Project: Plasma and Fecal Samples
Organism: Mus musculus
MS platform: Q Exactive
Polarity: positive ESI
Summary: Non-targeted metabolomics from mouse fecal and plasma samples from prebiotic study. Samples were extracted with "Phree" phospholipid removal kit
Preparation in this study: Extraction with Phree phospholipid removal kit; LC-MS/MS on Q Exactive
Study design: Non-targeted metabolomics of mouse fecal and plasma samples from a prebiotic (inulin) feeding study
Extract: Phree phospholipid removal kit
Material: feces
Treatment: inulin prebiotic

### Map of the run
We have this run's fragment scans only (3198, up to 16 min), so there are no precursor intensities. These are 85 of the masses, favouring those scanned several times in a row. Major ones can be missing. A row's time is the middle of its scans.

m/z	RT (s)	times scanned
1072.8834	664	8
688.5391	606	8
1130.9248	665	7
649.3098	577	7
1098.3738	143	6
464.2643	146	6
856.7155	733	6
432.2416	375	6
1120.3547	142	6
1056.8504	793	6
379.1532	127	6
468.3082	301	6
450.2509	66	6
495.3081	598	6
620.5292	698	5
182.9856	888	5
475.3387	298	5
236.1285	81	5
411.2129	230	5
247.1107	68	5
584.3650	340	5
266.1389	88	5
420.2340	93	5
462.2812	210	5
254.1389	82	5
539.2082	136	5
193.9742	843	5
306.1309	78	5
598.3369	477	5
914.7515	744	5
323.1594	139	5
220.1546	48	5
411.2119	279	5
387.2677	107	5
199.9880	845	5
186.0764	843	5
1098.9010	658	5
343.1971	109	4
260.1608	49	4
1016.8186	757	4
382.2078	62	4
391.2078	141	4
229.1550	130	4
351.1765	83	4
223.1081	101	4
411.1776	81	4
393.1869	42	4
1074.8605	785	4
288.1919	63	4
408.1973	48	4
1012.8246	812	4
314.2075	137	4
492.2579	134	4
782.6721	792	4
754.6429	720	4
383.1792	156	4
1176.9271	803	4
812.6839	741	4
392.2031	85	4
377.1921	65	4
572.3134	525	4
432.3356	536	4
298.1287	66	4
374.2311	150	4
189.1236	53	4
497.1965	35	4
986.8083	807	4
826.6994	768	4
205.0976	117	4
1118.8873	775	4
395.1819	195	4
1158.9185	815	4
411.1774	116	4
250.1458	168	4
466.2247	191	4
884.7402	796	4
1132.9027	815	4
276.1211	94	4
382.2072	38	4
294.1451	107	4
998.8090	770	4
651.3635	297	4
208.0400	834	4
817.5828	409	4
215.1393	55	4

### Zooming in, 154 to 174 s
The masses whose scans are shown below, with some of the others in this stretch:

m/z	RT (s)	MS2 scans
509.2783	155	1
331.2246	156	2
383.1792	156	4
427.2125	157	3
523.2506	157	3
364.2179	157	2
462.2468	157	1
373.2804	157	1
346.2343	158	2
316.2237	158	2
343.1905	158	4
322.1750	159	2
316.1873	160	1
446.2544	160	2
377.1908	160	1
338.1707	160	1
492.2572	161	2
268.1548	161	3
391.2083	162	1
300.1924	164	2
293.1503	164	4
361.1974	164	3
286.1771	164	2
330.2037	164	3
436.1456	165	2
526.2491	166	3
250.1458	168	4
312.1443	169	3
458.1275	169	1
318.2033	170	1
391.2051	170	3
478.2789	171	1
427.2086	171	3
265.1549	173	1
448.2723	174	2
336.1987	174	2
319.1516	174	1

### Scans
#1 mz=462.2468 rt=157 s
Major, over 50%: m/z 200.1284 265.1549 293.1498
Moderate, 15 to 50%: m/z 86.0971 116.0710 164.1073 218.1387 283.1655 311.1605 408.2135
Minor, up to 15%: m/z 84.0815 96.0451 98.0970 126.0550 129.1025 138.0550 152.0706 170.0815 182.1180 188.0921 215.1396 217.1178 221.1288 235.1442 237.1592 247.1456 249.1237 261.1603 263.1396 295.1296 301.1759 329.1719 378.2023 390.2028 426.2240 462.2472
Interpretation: Fragments with one fitting formula: 170.0815 C8H12NO3+, 164.1073 C10H14NO+, 129.1025 C6H13N2O+, 126.0550 C6H8NO2+, 116.0710 C5H10NO2+, 98.0970 C6H12N+, 96.0451 C5H6NO+, 86.0971 C5H12N+, 84.0815 C5H10N+.

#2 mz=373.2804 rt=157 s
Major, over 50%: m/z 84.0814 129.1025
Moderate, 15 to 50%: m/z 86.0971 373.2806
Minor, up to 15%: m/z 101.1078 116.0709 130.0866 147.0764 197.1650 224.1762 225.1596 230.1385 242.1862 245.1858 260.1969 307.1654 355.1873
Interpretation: Tentatively Leu-Lys-Leu, CC(C)CC(N)C(=O)NC(CCCCN)C(=O)NC(CC(C)C)C(=O)O or a related isomer (C18H36N4O4, [M+H]+). Class: Polypeptides.
Peak assignments:
- 373.2806: C18H37N4O4+ (precursor)
- 245.1858: C12H25N2O3+
- 242.1862: C12H24N3O2+
- 197.1650: C11H21N2O+
- 129.1025: C6H13N2O+
- 116.0709: C5H10NO2+
- 101.1078: C5H13N2+
- 86.0971: C5H12N+
- 84.0814: C5H10N+

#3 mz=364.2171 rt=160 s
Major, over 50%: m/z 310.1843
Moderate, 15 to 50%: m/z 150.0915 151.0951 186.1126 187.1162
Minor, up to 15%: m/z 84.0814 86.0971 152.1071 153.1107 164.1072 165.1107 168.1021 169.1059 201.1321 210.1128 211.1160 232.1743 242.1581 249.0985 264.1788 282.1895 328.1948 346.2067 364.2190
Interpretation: Mass differences fit H2O to 346.2067. Fragments with one fitting formula: 150.0915 C9H12NO+, 86.0971 C5H12N+.

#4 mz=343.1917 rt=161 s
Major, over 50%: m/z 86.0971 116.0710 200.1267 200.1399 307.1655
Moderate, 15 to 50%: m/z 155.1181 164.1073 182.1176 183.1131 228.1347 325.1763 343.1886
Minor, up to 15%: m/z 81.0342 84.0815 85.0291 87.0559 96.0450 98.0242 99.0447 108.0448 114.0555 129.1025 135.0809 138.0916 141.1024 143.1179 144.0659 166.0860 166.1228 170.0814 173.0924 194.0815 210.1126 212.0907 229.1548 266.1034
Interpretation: Fragments with one fitting formula: 166.1228 C10H16NO+, 164.1073 C10H14NO+, 141.1024 C7H13N2O+, 138.0916 C8H12NO+, 129.1025 C6H13N2O+, 116.0710 C5H10NO2+, 114.0555 C5H8NO2+, 87.0559 C3H7N2O+, 86.0971 C5H12N+, 84.0815 C5H10N+, 81.0342 C5H5O+.

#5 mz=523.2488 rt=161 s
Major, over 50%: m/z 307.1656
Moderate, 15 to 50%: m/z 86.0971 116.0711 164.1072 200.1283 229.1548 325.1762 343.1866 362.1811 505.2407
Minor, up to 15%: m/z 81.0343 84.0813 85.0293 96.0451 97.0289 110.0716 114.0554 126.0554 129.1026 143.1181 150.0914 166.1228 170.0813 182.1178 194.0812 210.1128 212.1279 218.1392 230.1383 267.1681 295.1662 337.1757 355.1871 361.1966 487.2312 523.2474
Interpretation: Mass differences fit H2O to 505.2407, C6H12O6 to 343.1866. Fragments with one fitting formula: 164.1072 C10H14NO+, 116.0711 C5H10NO2+, 86.0971 C5H12N+, 85.0293 C4H5O2+, 84.0813 C5H10N+, 81.0343 C5H5O+.

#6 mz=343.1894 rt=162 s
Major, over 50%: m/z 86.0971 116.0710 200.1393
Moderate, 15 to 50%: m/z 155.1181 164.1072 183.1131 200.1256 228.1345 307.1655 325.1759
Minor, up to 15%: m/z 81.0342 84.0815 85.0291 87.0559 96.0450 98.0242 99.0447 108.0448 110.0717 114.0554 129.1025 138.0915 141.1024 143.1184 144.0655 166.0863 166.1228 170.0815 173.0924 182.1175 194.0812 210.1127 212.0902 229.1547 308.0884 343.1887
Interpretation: Fragments with one fitting formula: 164.1072 C10H14NO+, 155.1181 C8H15N2O+, 141.1024 C7H13N2O+, 138.0915 C8H12NO+, 129.1025 C6H13N2O+, 116.0710 C5H10NO2+, 86.0971 C5H12N+, 84.0815 C5H10N+.

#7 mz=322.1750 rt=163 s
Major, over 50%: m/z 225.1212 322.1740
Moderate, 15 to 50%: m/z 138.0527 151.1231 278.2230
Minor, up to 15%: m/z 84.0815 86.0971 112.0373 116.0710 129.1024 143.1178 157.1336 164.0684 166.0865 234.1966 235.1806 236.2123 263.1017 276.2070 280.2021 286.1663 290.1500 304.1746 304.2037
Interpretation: Likely formula C14H25N3O4 ([M+Na]+, ion C14H25N3NaO4+).
Peak assignments:
- 322.1740: C14H25N3NaO4+ (precursor)
- 235.1806: C14H23N2O+ (loss of H2NNaO3)
- 225.1212: C9H18N2NaO3+ (loss of C5H7NO)
- 157.1336: C8H17N2O+
- 151.1231: C9H15N2+
- 138.0527: C5H9NNaO2+
- 112.0373: C3H7NNaO2+
- 86.0971: C5H12N+
- 84.0815: C5H10N+

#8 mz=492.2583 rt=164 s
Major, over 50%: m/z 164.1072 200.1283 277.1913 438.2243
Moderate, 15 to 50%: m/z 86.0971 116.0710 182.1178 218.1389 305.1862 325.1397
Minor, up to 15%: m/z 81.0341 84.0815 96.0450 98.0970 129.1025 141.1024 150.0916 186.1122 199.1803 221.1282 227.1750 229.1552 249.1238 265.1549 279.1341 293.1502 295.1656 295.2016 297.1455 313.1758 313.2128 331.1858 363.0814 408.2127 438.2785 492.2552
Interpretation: Fragments with one fitting formula: 164.1072 C10H14NO+, 150.0916 C9H12NO+, 129.1025 C6H13N2O+, 116.0710 C5H10NO2+, 98.0970 C6H12N+, 96.0450 C5H6NO+, 86.0971 C5H12N+, 84.0815 C5H10N+, 81.0341 C5H5O+.

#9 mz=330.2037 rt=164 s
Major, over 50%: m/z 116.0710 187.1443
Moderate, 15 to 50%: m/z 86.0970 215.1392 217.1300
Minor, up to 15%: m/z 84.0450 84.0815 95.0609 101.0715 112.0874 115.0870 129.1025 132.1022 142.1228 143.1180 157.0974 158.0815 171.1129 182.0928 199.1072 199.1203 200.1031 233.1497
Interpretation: Likely formula C15H27N3O5 ([M+H]+, ion C15H28N3O5+).
Peak assignments:
- 215.1392: C10H19N2O3+
- 187.1443: C9H19N2O2+
- 143.1180: C7H15N2O+
- 142.1228: C8H16NO+
- 116.0710: C5H10NO2+
- 115.0870: C5H11N2O+
- 101.0715: C4H9N2O+
- 86.0970: C5H12N+
Structure candidates for C15H27N3O5 [M+H]+, most likely first:
- Thr-Ile-Pro, CCC(C)C(NC(=O)C(N)C(C)O)C(=O)N1CCCC1C(=O)O: 17%
- Thr-Leu-Pro, CC(C)CC(NC(=O)C(N)C(C)O)C(=O)N1CCCC1C(=O)O: 9%
- other: 74%

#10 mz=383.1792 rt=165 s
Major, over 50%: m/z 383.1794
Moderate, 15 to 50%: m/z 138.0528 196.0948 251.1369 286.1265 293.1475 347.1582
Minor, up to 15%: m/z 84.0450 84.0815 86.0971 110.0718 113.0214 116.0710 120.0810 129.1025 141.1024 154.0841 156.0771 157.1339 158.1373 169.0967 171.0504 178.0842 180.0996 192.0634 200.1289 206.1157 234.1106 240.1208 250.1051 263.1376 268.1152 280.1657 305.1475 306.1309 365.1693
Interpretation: Likely formula C16H28N2O7 ([M+Na]+, ion C16H28N2NaO7+).
Peak assignments:
- 383.1794: C16H28N2NaO7+ (precursor)
- 365.1693: C16H26N2NaO6+ (loss of H2O)
- 305.1475: C14H22N2NaO4+ (loss of C2H6O3)
- 293.1475: C13H22N2NaO4+ (loss of C3H6O3)
- 286.1265: C11H21NNaO6+ (loss of C5H7NO)
- 268.1152: C11H19NNaO5+
- 263.1376: C12H20N2NaO3+
- 251.1369: C11H20N2NaO3+
- 250.1051: C11H17NNaO4+
- 240.1208: C10H19NNaO4+
- 234.1106: C11H17NNaO3+
- 206.1157: C10H17NNaO2+
- 200.1289: C10H18NO3+
- 196.0948: C8H15NNaO3+
- 192.0634: C8H11NNaO3+
- 180.0996: C8H15NNaO2+
- 178.0842: C8H13NNaO2+
- 171.0504: C4H11O7+
- 169.0967: C8H13N2O2+
- 157.1339: C8H17N2O+
- 154.0841: C6H13NNaO2+
- 141.1024: C7H13N2O+
- 138.0528: C5H9NNaO2+
- 129.1025: C6H13N2O+
- 116.0710: C5H10NO2+
- 113.0214: C3H6NaO3+
- 86.0971: C5H12N+
- 84.0815: C5H10N+
- 84.0450: C4H6NO+

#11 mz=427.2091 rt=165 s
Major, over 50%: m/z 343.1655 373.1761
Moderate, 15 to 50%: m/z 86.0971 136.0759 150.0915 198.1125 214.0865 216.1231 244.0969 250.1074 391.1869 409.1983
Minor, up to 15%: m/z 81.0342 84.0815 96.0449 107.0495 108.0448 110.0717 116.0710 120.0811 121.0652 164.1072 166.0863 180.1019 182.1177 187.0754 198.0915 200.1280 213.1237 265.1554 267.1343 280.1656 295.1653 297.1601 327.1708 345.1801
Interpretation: Best ion formula, uncertain: C20H31N2O8+.
Peak assignments:
- 409.1983: C20H29N2O7+ (loss of H2O)
- 391.1869: C20H27N2O6+ (loss of 2 H2O)
- 373.1761: C20H25N2O5+ (loss of 3 H2O)
- 345.1801: C19H25N2O4+
- 343.1655: C19H23N2O4+
- 327.1708: C19H23N2O3+
- 297.1601: C18H21N2O2+
- 295.1653: C15H23N2O4+
- 267.1343: C13H19N2O4+
- 265.1554: C14H21N2O3+
- 250.1074: C13H16NO4+
- 216.1231: C10H18NO4+
- 214.0865: C13H12NO2+
- 213.1237: C10H17N2O3+
- 200.1280: C10H18NO3+
- 198.1125: C10H16NO3+
- 198.0915: C13H12NO+
- 187.0754: C12H11O2+
- 182.1177: C10H16NO2+
- 180.1019: C10H14NO2+
- 166.0863: C9H12NO2+
- 164.1072: C10H14NO+
- 150.0915: C9H12NO+
- 136.0759: C8H10NO+
- 121.0652: C8H9O+
- 120.0811: C8H10N+
- 116.0710: C5H10NO2+
- 108.0448: C6H6NO+
- 107.0495: C7H7O+
- 96.0449: C5H6NO+
- 86.0971: C5H12N+
- 84.0815: C5H10N+
- 81.0342: C5H5O+

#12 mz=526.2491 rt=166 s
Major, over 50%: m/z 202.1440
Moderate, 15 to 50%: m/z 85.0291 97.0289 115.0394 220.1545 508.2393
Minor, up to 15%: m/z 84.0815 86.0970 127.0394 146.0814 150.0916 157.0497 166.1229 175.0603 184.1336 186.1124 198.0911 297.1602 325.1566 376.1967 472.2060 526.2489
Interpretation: Mass differences fit H2O to 508.2393, C12H20O10 to 202.1440. Tentative formulas, best first: C22H40NO13+ 0.82; C26H40NO8S+ 0.13. If right, neutral C22H39NO13, [M+H]+. Under C22H40NO13+: assigned product ions: 508.2393 C22H38NO12+, 376.1967 C17H30NO8+, 220.1545 C10H22NO4+, 202.1440 C10H20NO3+, 175.0603 C7H11O5+, 166.1229 C10H16NO+, 157.0497 C7H9O4+, 150.0916 C9H12NO+, 146.0814 C6H12NO3+, 127.0394 C6H7O3+, 115.0394 C5H7O3+, 97.0289 C5H5O2+, 86.0970 C5H12N+, 85.0291 C4H5O2+.

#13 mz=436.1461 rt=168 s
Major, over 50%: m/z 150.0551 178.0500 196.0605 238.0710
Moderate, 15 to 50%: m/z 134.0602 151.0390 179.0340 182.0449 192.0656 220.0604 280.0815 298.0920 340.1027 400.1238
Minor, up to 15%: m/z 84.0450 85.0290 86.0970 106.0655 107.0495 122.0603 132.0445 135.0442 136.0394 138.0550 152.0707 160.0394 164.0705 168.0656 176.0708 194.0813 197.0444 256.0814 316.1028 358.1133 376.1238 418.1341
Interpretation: The ion is C17H26NO12+.
Peak assignments:
- 418.1341: C17H24NO11+ (loss of H2O)
- 400.1238: C17H22NO10+ (loss of 2 H2O)
- 376.1238: C15H22NO10+ (loss of C2H4O2)
- 358.1133: C15H20NO9+ (loss of C2H6O3)
- 340.1027: C15H18NO8+
- 316.1028: C13H18NO8+
- 298.0920: C13H16NO7+
- 256.0814: C11H14NO6+
- 238.0710: C11H12NO5+
- 220.0604: C11H10NO4+
- 197.0444: C9H9O5+
- 196.0605: C9H10NO4+
- 194.0813: C10H12NO3+
- 192.0656: C10H10NO3+
- 182.0449: C8H8NO4+
- 179.0340: C9H7O4+
- 178.0500: C9H8NO3+
- 176.0708: C10H10NO2+
- 168.0656: C8H10NO3+
- 164.0705: C9H10NO2+
- 160.0394: C9H6NO2+
- 152.0707: C8H10NO2+
- 151.0390: C8H7O3+
- 150.0551: C8H8NO2+
- 138.0550: C7H8NO2+
- 136.0394: C7H6NO2+
- 135.0442: C8H7O2+
- 134.0602: C8H8NO+
- 132.0445: C8H6NO+
- 122.0603: C7H8NO+
- 107.0495: C7H7O+
- 106.0655: C7H8N+
- 86.0970: C5H12N+
- 85.0290: C4H5O2+
- 84.0450: C4H6NO+

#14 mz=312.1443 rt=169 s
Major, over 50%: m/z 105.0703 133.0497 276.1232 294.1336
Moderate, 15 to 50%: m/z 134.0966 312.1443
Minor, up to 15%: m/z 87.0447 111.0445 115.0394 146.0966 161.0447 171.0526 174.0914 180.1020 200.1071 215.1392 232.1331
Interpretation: Likely formula C15H21NO6 ([M+H]+, ion C15H22NO6+).
Peak assignments:
- 312.1443: C15H22NO6+ (precursor)
- 294.1336: C15H20NO5+ (loss of H2O)
- 276.1232: C15H18NO4+ (loss of 2 H2O)
- 200.1071: C13H14NO+
- 134.0966: C9H12N+
- 133.0497: C5H9O4+
- 111.0445: C6H7O2+
- 105.0703: C8H9+

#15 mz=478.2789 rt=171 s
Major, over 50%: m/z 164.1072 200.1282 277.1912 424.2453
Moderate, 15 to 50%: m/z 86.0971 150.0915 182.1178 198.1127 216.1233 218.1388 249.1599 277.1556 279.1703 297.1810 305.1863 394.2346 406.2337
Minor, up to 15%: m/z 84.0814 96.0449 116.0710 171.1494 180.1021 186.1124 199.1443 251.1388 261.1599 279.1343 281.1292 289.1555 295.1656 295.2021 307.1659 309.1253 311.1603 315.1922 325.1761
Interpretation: Fragments with one fitting formula: 164.1072 C10H14NO+, 150.0915 C9H12NO+, 116.0710 C5H10NO2+, 96.0449 C5H6NO+, 86.0971 C5H12N+, 84.0814 C5H10N+.

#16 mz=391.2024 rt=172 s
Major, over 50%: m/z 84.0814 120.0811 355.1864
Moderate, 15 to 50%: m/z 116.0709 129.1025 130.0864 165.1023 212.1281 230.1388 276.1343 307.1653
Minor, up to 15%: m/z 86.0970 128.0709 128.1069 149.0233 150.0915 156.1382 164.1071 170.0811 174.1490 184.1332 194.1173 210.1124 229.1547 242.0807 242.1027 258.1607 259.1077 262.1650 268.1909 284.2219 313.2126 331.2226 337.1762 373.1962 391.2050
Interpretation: Fragments with one fitting formula: 130.0864 C6H12NO2+, 129.1025 C6H13N2O+, 120.0811 C8H10N+, 116.0709 C5H10NO2+, 86.0970 C5H12N+, 84.0814 C5H10N+.

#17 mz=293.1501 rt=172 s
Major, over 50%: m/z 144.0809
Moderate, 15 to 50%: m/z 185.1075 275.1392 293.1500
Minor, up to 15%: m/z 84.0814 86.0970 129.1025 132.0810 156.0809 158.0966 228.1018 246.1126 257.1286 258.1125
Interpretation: Likely formula C15H20N2O4 ([M+H]+, ion C15H21N2O4+).
Peak assignments:
- 293.1500: C15H21N2O4+ (precursor)
- 275.1392: C15H19N2O3+ (loss of H2O)
- 258.1125: C15H16NO3+ (loss of H2O + NH3)
- 246.1126: C14H16NO3+ (loss of CH5NO)
- 185.1075: C12H13N2+
- 156.0809: C11H10N+
- 144.0809: C10H10N+
Structure candidates for C15H20N2O4 [M+H]+, most likely first:
- 2-[2-(1H-indol-3-yl)ethylamino]oxane-3,4,5-triol, OC1COC(NCCc2c[nH]c3ccccc23)C(O)C1O: 8%
- OCC(O)C(O)C(O)C1NCCc2c1[nH]c1ccccc21 (in silico): 8%
- other: 84%

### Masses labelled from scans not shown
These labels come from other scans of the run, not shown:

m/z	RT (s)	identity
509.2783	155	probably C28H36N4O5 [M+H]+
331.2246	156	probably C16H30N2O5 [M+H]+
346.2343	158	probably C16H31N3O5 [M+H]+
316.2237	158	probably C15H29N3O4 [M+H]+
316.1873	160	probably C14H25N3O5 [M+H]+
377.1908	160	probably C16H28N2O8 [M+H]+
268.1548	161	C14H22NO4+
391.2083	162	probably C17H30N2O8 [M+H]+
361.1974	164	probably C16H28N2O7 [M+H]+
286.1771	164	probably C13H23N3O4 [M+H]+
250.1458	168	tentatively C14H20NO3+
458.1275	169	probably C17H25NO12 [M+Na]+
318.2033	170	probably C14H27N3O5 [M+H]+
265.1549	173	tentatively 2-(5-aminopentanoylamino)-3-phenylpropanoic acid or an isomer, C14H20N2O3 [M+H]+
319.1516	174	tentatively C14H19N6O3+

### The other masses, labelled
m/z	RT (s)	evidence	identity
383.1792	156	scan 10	probably C16H28N2O7 [M+Na]+
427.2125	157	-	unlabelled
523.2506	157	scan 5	unlabelled
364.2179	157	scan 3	unlabelled
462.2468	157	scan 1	unlabelled
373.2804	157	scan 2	tentatively Leu-Lys-Leu or an isomer, C18H36N4O4 [M+H]+
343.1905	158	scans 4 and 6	unlabelled
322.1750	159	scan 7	probably C14H25N3O4 [M+Na]+
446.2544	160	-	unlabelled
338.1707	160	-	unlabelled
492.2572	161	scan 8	unlabelled
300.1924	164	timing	probably [M+H]+ of the molecule that gives 322.1750 (C14H25N3O4)
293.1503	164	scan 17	probably C15H20N2O4 [M+H]+
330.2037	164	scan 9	probably C15H27N3O5 [M+H]+
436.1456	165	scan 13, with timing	probably [M+H]+ of the molecule that gives 458.1275 (C17H25NO12)
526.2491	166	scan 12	unlabelled
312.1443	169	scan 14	probably C15H21NO6 [M+H]+
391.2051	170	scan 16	unlabelled
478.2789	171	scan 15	unlabelled
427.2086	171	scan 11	tentatively C20H31N2O8+
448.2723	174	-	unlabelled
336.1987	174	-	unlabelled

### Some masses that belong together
- At 159 s, 2 masses probably come from one molecule, C14H25N3O4: 322.1750 [M+Na]+ and 300.1924 [M+H]+.
- At 169 s, 2 masses probably come from one molecule, C17H25NO12: 458.1275 [M+Na]+ and 436.1456 [M+H]+.